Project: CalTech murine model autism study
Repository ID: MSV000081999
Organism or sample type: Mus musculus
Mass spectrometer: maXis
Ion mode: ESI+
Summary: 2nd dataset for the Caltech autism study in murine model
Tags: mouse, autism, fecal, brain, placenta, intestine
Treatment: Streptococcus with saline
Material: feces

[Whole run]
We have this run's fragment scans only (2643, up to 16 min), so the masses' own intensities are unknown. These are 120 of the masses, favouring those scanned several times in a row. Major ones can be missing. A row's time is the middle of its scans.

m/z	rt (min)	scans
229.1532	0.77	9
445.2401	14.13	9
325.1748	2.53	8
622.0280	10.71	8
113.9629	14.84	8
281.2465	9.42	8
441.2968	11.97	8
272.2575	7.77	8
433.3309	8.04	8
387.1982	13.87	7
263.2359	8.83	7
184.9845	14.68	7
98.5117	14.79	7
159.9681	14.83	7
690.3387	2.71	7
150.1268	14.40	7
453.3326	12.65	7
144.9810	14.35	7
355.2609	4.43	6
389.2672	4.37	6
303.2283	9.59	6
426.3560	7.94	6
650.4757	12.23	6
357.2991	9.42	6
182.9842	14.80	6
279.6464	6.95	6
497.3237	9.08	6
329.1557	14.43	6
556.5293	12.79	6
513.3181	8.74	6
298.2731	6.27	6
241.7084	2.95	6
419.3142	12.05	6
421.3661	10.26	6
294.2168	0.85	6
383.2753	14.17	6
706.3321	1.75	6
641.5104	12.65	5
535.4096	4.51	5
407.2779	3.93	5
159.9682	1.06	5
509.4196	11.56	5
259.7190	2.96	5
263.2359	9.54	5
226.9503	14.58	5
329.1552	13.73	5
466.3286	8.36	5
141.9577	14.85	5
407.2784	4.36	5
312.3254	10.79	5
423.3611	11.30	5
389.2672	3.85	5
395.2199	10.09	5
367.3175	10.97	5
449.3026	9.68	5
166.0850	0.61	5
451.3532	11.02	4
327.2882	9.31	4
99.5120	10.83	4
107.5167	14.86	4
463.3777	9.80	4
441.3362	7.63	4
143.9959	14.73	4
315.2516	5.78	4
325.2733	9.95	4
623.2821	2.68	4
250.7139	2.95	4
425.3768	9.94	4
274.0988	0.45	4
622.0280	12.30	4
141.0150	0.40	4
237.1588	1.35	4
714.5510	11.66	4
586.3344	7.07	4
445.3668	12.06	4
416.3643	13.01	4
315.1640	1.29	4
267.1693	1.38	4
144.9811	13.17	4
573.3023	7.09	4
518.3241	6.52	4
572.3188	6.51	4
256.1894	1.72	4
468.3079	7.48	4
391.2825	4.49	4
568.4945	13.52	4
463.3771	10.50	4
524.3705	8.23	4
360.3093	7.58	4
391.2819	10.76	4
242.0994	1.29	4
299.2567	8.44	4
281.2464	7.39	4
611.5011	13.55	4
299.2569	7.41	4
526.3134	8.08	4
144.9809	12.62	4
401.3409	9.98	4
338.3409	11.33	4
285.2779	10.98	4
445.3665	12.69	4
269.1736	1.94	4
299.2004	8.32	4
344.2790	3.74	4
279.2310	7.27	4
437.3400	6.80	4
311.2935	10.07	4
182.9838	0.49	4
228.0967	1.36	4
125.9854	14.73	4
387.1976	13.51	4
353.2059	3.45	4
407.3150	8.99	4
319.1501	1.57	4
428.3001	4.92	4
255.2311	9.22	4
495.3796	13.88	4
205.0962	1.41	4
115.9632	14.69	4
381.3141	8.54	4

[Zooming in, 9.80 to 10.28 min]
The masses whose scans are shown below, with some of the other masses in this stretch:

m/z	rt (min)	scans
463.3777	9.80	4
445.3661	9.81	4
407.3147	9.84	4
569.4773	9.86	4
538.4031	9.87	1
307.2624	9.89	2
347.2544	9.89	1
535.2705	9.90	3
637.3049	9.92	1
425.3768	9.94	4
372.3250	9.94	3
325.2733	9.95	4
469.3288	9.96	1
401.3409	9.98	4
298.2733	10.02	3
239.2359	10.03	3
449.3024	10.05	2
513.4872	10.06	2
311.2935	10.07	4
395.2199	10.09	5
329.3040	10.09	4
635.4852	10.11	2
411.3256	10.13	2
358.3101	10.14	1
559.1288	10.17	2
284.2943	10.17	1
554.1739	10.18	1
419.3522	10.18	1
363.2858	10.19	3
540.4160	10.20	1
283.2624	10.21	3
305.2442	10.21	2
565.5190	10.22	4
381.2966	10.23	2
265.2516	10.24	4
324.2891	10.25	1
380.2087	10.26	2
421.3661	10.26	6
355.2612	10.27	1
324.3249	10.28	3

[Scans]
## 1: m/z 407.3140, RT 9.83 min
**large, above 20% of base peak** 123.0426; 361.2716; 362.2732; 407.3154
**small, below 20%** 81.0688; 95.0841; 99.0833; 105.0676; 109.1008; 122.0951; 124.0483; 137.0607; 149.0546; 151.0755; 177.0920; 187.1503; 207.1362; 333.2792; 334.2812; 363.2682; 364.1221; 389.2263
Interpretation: Best ion formula, uncertain: C25H43O4+. This scan alone may not settle the call. Confidence 0.78.
Peaks: 407.3154 C25H43O4+ precursor; 361.2716 C23H37O3+ loss of C2H6O; 333.2792 C22H37O2+ loss of C3H6O2; 207.1362 C13H19O2+; 123.0426 C7H7O2+; 109.1008 C8H13+; 95.0841 C7H11+; 81.0688 C6H9+

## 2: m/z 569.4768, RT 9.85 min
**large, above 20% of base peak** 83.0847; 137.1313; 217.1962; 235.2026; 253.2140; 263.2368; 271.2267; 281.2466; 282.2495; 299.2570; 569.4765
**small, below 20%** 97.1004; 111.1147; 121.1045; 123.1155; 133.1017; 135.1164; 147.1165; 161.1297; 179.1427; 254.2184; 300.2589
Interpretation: Best ion formula, uncertain: C34H65O6+. Confidence 0.69.
Peaks: 569.4765 C34H65O6+ precursor; 299.2570 C18H35O3+; 281.2466 C18H33O2+; 271.2267 C16H31O3+; 263.2368 C18H31O+; 253.2140 C16H29O2+; 179.1427 C12H19O+; 147.1165 C11H15+; 137.1313 C10H17+; 135.1164 C10H15+; 123.1155 C9H15+; 97.1004 C7H13+; 83.0847 C6H11+

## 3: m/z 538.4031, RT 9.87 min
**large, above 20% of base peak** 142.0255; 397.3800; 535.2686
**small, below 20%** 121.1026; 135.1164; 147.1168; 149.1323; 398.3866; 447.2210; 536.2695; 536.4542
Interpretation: [M+H]+ of C31H56NO4P; probably CCC(CCC(C)C1CCC2C3CC=C4CC(OP(=O)(O)OCCN)CCC4(C)C3CCC12C)C(C)C or a near isomer. Confidence 0.74. Likely class: Steroids and steroid derivatives.
Peaks: 397.3800 C29H49+; 149.1323 C11H17+; 147.1168 C11H15+; 142.0255 C2H9NO4P+; 135.1164 C10H15+
Possible structures for C31H56NO4P [M+H]+ (probability): CCC(CCC(C)C1CCC2C3CC=C4CC(OP(=O)(O)OCCN)CCC4(C)C3CCC12C)C(C)C, p=0.38; something else, p=0.62

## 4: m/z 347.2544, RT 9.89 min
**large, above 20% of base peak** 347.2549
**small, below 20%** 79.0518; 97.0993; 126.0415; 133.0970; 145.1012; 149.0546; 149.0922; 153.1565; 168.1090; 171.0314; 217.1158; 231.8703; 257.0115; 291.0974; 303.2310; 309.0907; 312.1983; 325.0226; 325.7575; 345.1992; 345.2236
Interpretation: Best ion formula, uncertain: C20H36NaO3+. This ion alone may not settle the call.

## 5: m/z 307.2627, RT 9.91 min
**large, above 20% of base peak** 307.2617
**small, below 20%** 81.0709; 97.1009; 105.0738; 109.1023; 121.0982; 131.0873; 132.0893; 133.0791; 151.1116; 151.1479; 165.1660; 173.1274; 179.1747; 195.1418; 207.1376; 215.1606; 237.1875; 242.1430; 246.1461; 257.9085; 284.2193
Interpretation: Composition C20H35O2+; not identified further.

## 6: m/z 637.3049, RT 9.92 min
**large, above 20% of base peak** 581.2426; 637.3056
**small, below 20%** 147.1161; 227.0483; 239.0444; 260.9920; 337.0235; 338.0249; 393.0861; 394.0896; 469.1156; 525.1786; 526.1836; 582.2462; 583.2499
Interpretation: Best ion formula, uncertain: C33H51O8P2+. Confidence 0.58.
Peaks: 637.3056 C33H51O8P2+ precursor; 581.2426 C29H43O8P2+ loss of C4H8; 525.1786 C25H35O8P2+; 469.1156 C21H27O8P2+; 393.0861 C15H23O8P2+; 147.1161 C11H15+
Possible structures for C33H50O8P2 [M+H]+ (probability): CC(C)(C)c1ccc(OP2(=O)OCC3(CO2)COP(=O)(Oc2ccc(C(C)(C)C)cc2C(C)(C)C)OC3)c(C(C)(C)C)c1, p=0.29; something else, p=0.71

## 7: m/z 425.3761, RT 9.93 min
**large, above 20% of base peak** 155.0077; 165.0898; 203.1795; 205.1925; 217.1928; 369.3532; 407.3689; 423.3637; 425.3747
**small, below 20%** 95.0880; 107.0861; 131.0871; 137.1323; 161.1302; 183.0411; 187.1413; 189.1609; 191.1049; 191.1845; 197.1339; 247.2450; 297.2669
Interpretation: Best ion formula, uncertain: C30H49O+.

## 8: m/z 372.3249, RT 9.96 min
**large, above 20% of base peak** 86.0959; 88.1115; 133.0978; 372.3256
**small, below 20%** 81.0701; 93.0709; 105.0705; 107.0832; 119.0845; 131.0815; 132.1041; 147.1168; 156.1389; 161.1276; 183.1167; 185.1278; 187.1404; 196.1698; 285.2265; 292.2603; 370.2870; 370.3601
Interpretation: [M+H]+ of C25H41NO; a weak lead is amylamine-C20:5, CCC=CCC=CCC=CCC=CCC=CCCCC(=O)NCCCCC or something close to it. Confidence 0.58.
Peaks: 372.3256 C25H42NO+ precursor; 292.2603 C19H34NO+ loss of C6H8; 196.1698 C12H22NO+; 183.1167 C14H15+; 147.1168 C11H15+; 119.0845 C9H11+; 88.1115 C5H14N+; 86.0959 C5H12N+; 81.0701 C6H9+
Possible structures (probability): amylamine-C20:5, CCC=CCC=CCC=CCC=CCC=CCCCC(=O)NCCCCC as [M+H]+, p=0.19; N-(5-hydroxypentyl)icosa-5,8,11,14-tetraenamide, CCCCCC=CCC=CCC=CCC=CCCCC(=O)NCCCCCO as [M+H-H2O]+, p=0.05; something else, p=0.76

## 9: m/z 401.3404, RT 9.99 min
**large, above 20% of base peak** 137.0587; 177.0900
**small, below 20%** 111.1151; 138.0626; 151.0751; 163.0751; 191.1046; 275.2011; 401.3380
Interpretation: Composition C27H45O2+; not identified further. Confidence 0.99.
Peaks: 401.3380 C27H45O2+ precursor; 191.1046 C12H15O2+; 177.0900 C11H13O2+; 163.0751 C10H11O2+; 151.0751 C9H11O2+; 137.0587 C8H9O2+

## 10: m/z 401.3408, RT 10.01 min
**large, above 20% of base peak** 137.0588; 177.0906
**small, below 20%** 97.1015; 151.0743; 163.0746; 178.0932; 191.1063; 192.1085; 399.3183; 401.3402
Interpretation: Composition C27H45O2+; not identified further. Confidence 0.99.
Peaks: 401.3402 C27H45O2+ precursor; 191.1063 C12H15O2+; 177.0906 C11H13O2+; 163.0746 C10H11O2+; 151.0743 C9H11O2+; 137.0588 C8H9O2+

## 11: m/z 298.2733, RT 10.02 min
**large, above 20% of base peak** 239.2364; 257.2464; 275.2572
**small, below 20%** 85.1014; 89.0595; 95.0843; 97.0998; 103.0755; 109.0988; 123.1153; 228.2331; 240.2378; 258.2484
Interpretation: Composition C18H36NO2+; not identified further. Confidence 0.95.
Peaks: 257.2464 C16H33O2+ loss of C2H3N; 239.2364 C16H31O+ loss of C2H5NO; 103.0755 C5H11O2+; 95.0843 C7H11+; 85.1014 C6H13+

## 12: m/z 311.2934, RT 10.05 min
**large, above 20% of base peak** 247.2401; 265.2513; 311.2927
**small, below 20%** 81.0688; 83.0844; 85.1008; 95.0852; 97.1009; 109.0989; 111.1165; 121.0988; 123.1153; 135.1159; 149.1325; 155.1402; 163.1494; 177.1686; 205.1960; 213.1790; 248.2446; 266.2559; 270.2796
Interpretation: C20H39O2+; most likely C20H38O2 as [M+H]+. No structure assigned. Confidence 0.95.
Peaks: 311.2927 C20H39O2+ precursor; 265.2513 C18H33O+ loss of C2H6O; 247.2401 C18H31+; 149.1325 C11H17+; 135.1159 C10H15+; 123.1153 C9H15+; 111.1165 C8H15+; 97.1009 C7H13+; 95.0852 C7H11+; 85.1008 C6H13+; 83.0844 C6H11+; 81.0688 C6H9+

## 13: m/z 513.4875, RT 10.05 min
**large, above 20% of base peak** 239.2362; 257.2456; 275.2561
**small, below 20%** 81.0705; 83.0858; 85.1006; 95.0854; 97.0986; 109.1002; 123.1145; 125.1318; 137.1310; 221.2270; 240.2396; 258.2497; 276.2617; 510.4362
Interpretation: Composition C32H65O4+; not identified further. Confidence 1.00.
Peaks: 275.2561 C16H35O3+; 257.2456 C16H33O2+; 239.2362 C16H31O+; 125.1318 C9H17+; 109.1002 C8H13+; 95.0854 C7H11+; 85.1006 C6H13+; 83.0858 C6H11+; 81.0705 C6H9+

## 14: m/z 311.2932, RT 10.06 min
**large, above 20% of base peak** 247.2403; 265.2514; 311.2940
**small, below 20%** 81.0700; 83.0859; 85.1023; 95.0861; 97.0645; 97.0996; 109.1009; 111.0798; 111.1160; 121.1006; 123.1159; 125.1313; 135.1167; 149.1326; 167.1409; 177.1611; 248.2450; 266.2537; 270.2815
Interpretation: C20H39O2+; most likely C20H38O2 as [M+H]+. No structure assigned. Confidence 0.98. Likely class: Fatty Acyls.
Peaks: 311.2940 C20H39O2+ precursor; 265.2514 C18H33O+ loss of C2H6O; 247.2403 C18H31+; 149.1326 C11H17+; 135.1167 C10H15+; 125.1313 C9H17+; 123.1159 C9H15+; 121.1006 C9H13+; 111.1160 C8H15+; 111.0798 C7H11O+; 109.1009 C8H13+; 97.0645 C6H9O+; 83.0859 C6H11+; 81.0700 C6H9+

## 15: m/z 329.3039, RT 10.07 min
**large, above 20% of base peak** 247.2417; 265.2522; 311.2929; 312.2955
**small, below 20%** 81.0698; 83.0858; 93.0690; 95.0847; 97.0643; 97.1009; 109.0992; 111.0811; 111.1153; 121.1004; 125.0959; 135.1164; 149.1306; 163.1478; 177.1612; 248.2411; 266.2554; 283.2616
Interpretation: C20H41O3+; most likely C20H40O3 as [M+H]+. No structure assigned. Confidence 0.99. Likely class: Fatty Acyls.
Peaks: 311.2929 C20H39O2+ loss of H2O; 265.2522 C18H33O+; 247.2417 C18H31+; 163.1478 C12H19+; 135.1164 C10H15+; 125.0959 C8H13O+; 121.1004 C9H13+; 111.1153 C8H15+; 97.1009 C7H13+; 95.0847 C7H11+; 83.0858 C6H11+; 81.0698 C6H9+
Possible structures for C20H40O3 [M+H]+ (probability): ethyl 12-hydroxyoctadecanoate, CCCCCCC(O)CCCCCCCCCCC(=O)OCC, p=0.09; ethyl 10-hydroxyoctadecanoate, CCCCCCCCC(O)CCCCCCCCC(=O)OCC, p=0.07; ethyl 9-hydroxyoctadecanoate, CCCCCCCCCC(O)CCCCCCCC(=O)OCC, p=0.06; something else, p=0.78

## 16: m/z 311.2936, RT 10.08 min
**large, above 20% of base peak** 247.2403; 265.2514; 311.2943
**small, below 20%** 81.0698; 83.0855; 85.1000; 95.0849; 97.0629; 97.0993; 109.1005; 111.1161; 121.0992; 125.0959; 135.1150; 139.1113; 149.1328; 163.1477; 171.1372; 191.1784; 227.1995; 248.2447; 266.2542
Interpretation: Comes out with scan 15, and together they fit one molecule, C20H40O3, as [M+H]+ there and [M+H-H2O]+ here. So this ion is probably C20H39O2+.
Peaks: 311.2943 C20H39O2+ precursor; 265.2514 C18H33O+ loss of C2H6O; 247.2403 C18H31+; 227.1995 C14H27O2+ loss of C6H12; 171.1372 C10H19O2+; 163.1477 C12H19+; 139.1113 C9H15O+; 125.0959 C8H13O+; 111.1161 C8H15+; 109.1005 C8H13+; 95.0849 C7H11+; 85.1000 C6H13+; 83.0855 C6H11+; 81.0698 C6H9+

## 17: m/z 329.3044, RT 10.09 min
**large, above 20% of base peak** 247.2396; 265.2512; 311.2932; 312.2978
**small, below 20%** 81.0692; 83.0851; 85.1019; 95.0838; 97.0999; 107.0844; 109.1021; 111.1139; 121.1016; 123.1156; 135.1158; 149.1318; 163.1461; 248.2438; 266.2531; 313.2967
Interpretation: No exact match. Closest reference: Methyl 12-hydroxyoctadecanoate, CCCCCCC(O)CCCCCCCCCCC(=O)OC ([M+H]+ 315.2894), shifted by +14.0157 (+CH2). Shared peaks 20, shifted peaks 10. So [M+H]+ of C20H40O3. Reads as one more CH2 (methylated form or homolog). The scaffold is a hypothesis.
Peaks: 311.2932 C20H39O2+ loss of H2O; 265.2512 C18H33O+; 247.2396 C18H31+; 149.1318 C11H17+; 135.1158 C10H15+; 123.1156 C9H15+; 107.0844 C8H11+; 97.0999 C7H13+; 83.0851 C6H11+; 81.0692 C6H9+

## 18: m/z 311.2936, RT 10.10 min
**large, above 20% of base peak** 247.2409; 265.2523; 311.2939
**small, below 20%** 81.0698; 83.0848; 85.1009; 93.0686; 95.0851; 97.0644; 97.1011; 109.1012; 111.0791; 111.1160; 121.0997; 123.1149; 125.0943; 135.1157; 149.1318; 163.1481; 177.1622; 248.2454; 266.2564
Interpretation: Comes out with scan 15, and together they fit one molecule, C20H40O3, as [M+H]+ there and [M+H-H2O]+ here. Without that clue: [M+H]+ of FA 18:1 ethyl ester, C20H38O2; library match, given at the level the spectrum supports. Compound class: fatty acid ester.
Peaks: 311.2939 C20H39O2+ precursor; 265.2523 C18H33O+ loss of C2H6O; 247.2409 C18H31+; 163.1481 C12H19+; 149.1318 C11H17+; 135.1157 C10H15+; 121.0997 C9H13+; 111.1160 C8H15+; 111.0791 C7H11O+; 109.1012 C8H13+; 97.1011 C7H13+; 97.0644 C6H9O+; 95.0851 C7H11+; 93.0686 C7H9+; 85.1009 C6H13+; 83.0848 C6H11+; 81.0698 C6H9+

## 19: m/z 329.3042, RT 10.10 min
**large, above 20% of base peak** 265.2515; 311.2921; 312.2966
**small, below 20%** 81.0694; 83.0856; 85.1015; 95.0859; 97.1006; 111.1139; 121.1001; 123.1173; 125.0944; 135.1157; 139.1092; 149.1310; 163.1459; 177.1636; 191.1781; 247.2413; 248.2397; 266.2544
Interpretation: Level 3: related to the [M+H]+ ion of Methyl 12-hydroxyoctadecanoate, CCCCCCC(O)CCCCCCCCCCC(=O)OC, with +CH2 (+14.0157 Da). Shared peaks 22, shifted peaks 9. Formula C20H40O3, [M+H]+. Reads as one more CH2 (methylated form or homolog). The formula is firmer than the structure.
Peaks: 311.2921 C20H39O2+ loss of H2O; 265.2515 C18H33O+; 247.2413 C18H31+; 177.1636 C13H21+; 149.1310 C11H17+; 135.1157 C10H15+; 121.1001 C9H13+; 97.1006 C7H13+; 95.0859 C7H11+; 85.1015 C6H13+; 83.0856 C6H11+; 81.0694 C6H9+

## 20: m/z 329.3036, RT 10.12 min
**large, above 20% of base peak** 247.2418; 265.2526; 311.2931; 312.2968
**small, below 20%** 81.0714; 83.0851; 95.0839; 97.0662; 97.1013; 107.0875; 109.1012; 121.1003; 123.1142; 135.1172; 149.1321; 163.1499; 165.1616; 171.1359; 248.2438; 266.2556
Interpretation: C20H41O3+; most likely C20H40O3 as [M+H]+. No structure assigned. Confidence 0.99. Likely class: Fatty Acyls.
Peaks: 311.2931 C20H39O2+ loss of H2O; 265.2526 C18H33O+; 247.2418 C18H31+; 149.1321 C11H17+; 121.1003 C9H13+; 97.1013 C7H13+; 83.0851 C6H11+
Possible structures for C20H40O3 [M+H]+ (probability): ethyl 12-hydroxyoctadecanoate, CCCCCCC(O)CCCCCCCCCCC(=O)OCC, p=0.09; ethyl 10-hydroxyoctadecanoate, CCCCCCCCC(O)CCCCCCCCC(=O)OCC, p=0.07; ethyl 9-hydroxyoctadecanoate, CCCCCCCCCC(O)CCCCCCCC(=O)OCC, p=0.06; something else, p=0.78

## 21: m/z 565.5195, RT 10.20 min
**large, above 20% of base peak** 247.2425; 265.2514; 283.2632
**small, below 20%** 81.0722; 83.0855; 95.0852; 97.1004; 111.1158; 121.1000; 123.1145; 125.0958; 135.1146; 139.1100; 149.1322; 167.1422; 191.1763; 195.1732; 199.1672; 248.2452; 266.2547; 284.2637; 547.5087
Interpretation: Composition C36H69O4+; not identified further. Confidence 1.00.
Peaks: 547.5087 C36H67O3+ loss of H2O; 283.2632 C18H35O2+; 265.2514 C18H33O+; 199.1672 C12H23O2+; 195.1732 C13H23O+; 167.1422 C11H19O+; 149.1322 C11H17+; 125.0958 C8H13O+; 121.1000 C9H13+; 111.1158 C8H15+; 97.1004 C7H13+; 95.0852 C7H11+; 83.0855 C6H11+

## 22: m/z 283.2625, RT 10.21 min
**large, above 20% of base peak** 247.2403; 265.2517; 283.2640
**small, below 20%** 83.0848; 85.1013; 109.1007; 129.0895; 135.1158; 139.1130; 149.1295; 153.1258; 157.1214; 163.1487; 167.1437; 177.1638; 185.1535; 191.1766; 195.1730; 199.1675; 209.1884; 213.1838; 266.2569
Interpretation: Composition C18H35O2+; not identified further. Confidence 1.00.
Peaks: 283.2640 C18H35O2+ precursor; 265.2517 C18H33O+ loss of H2O; 247.2403 C18H31+ loss of 2 H2O; 213.1838 C13H25O2+ loss of C5H10; 209.1884 C14H25O+ loss of C4H10O; 199.1675 C12H23O2+ loss of C6H12; 195.1730 C13H23O+ loss of C5H12O; 185.1535 C11H21O2+ loss of C7H14; 157.1214 C9H17O2+; 153.1258 C10H17O+; 135.1158 C10H15+; 129.0895 C7H13O2+; 109.1007 C8H13+; 85.1013 C6H13+; 83.0848 C6H11+

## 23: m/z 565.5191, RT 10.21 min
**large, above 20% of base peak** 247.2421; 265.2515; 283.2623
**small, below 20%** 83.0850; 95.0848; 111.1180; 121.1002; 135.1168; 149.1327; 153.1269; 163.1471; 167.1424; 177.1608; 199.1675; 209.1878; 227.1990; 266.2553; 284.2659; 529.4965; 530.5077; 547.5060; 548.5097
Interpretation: Composition C36H69O4+; not identified further. Confidence 1.00. Likely class: Fatty Acyls.
Peaks: 547.5060 C36H67O3+ loss of H2O; 529.4965 C36H65O2+ loss of 2 H2O; 283.2623 C18H35O2+; 265.2515 C18H33O+; 247.2421 C18H31+; 227.1990 C14H27O2+; 209.1878 C14H25O+; 199.1675 C12H23O2+; 167.1424 C11H19O+; 163.1471 C12H19+; 153.1269 C10H17O+; 149.1327 C11H17+; 135.1168 C10H15+; 121.1002 C9H13+; 95.0848 C7H11+; 83.0850 C6H11+

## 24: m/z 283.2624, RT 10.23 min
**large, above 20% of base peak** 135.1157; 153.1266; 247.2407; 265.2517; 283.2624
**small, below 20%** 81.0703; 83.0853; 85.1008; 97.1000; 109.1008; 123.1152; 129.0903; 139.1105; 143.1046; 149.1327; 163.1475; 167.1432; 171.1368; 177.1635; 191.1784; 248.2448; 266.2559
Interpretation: Composition C18H35O2+; not identified further. Confidence 1.00.
Peaks: 283.2624 C18H35O2+ precursor; 265.2517 C18H33O+ loss of H2O; 247.2407 C18H31+ loss of 2 H2O; 171.1368 C10H19O2+; 153.1266 C10H17O+; 149.1327 C11H17+; 139.1105 C9H15O+; 135.1157 C10H15+; 129.0903 C7H13O2+; 109.1008 C8H13+; 97.1000 C7H13+; 85.1008 C6H13+; 83.0853 C6H11+; 81.0703 C6H9+

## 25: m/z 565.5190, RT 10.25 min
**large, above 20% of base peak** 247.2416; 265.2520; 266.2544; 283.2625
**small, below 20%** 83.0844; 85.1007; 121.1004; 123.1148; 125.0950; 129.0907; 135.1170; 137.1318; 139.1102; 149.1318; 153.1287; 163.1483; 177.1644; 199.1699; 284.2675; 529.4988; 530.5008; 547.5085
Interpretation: Composition C36H69O4+; not identified further. Confidence 1.00. Likely class: Fatty Acyls.
Peaks: 547.5085 C36H67O3+ loss of H2O; 283.2625 C18H35O2+; 265.2520 C18H33O+; 247.2416 C18H31+; 163.1483 C12H19+; 149.1318 C11H17+; 139.1102 C9H15O+; 137.1318 C10H17+; 135.1170 C10H15+; 129.0907 C7H13O2+; 125.0950 C8H13O+; 121.1004 C9H13+; 85.1007 C6H13+; 83.0844 C6H11+

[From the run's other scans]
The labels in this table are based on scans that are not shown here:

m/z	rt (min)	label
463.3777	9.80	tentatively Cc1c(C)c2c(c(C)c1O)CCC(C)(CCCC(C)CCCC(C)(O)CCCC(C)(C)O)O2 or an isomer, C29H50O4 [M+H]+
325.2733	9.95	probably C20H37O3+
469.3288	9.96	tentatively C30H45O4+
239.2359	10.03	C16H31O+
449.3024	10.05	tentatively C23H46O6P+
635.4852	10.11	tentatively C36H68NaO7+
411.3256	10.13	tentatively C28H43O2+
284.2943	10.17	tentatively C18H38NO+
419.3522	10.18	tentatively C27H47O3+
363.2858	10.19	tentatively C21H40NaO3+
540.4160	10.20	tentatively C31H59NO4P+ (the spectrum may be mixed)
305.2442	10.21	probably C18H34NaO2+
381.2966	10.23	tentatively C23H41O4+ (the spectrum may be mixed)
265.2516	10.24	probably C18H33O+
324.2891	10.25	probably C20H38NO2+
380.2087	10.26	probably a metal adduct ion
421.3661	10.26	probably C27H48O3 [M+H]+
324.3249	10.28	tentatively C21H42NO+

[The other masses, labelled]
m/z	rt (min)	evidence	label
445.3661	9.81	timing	probably [M+H-H2O]+ of the molecule that gives 463.3777 (C29H50O4)
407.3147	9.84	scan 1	tentatively C25H43O4+
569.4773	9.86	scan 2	tentatively C34H65O6+
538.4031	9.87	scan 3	likely CCC(CCC(C)C1CCC2C3CC=C4CC(OP(=O)(O)OCCN)CCC4(C)C3CCC12C)C(C)C or an isomer, C31H56NO4P [M+H]+
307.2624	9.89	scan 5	probably C20H35O2+
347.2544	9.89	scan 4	tentatively C20H36NaO3+
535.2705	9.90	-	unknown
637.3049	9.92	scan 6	tentatively C33H51O8P2+
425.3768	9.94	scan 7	tentatively C30H49O+
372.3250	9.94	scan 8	tentatively amylamine-C20:5 or an isomer, C25H41NO [M+H]+
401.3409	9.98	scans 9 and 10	C27H45O2+
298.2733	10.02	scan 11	C18H36NO2+
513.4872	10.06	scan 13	C32H65O4+
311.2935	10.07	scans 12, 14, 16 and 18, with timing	putatively FA 18:1 ethyl ester, C20H38O2 [M+H]+, though it may just be [M+H-H2O]+ of the molecule that gives 329.3040 (C20H40O3)
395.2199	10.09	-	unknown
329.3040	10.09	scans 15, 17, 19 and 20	probably C20H40O3 [M+H]+
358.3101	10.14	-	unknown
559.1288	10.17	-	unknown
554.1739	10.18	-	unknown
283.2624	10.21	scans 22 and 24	C18H35O2+
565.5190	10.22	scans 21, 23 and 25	C36H69O4+
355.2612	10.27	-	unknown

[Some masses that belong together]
- At 9.80 min, 2 masses probably come from one molecule, tentatively Cc1c(C)c2c(c(C)c1O)CCC(C)(CCCC(C)CCCC(C)(O)CCCC(C)(C)O)O2 or an isomer (C29H50O4): 463.3777 [M+H]+ and 445.3661 [M+H-H2O]+.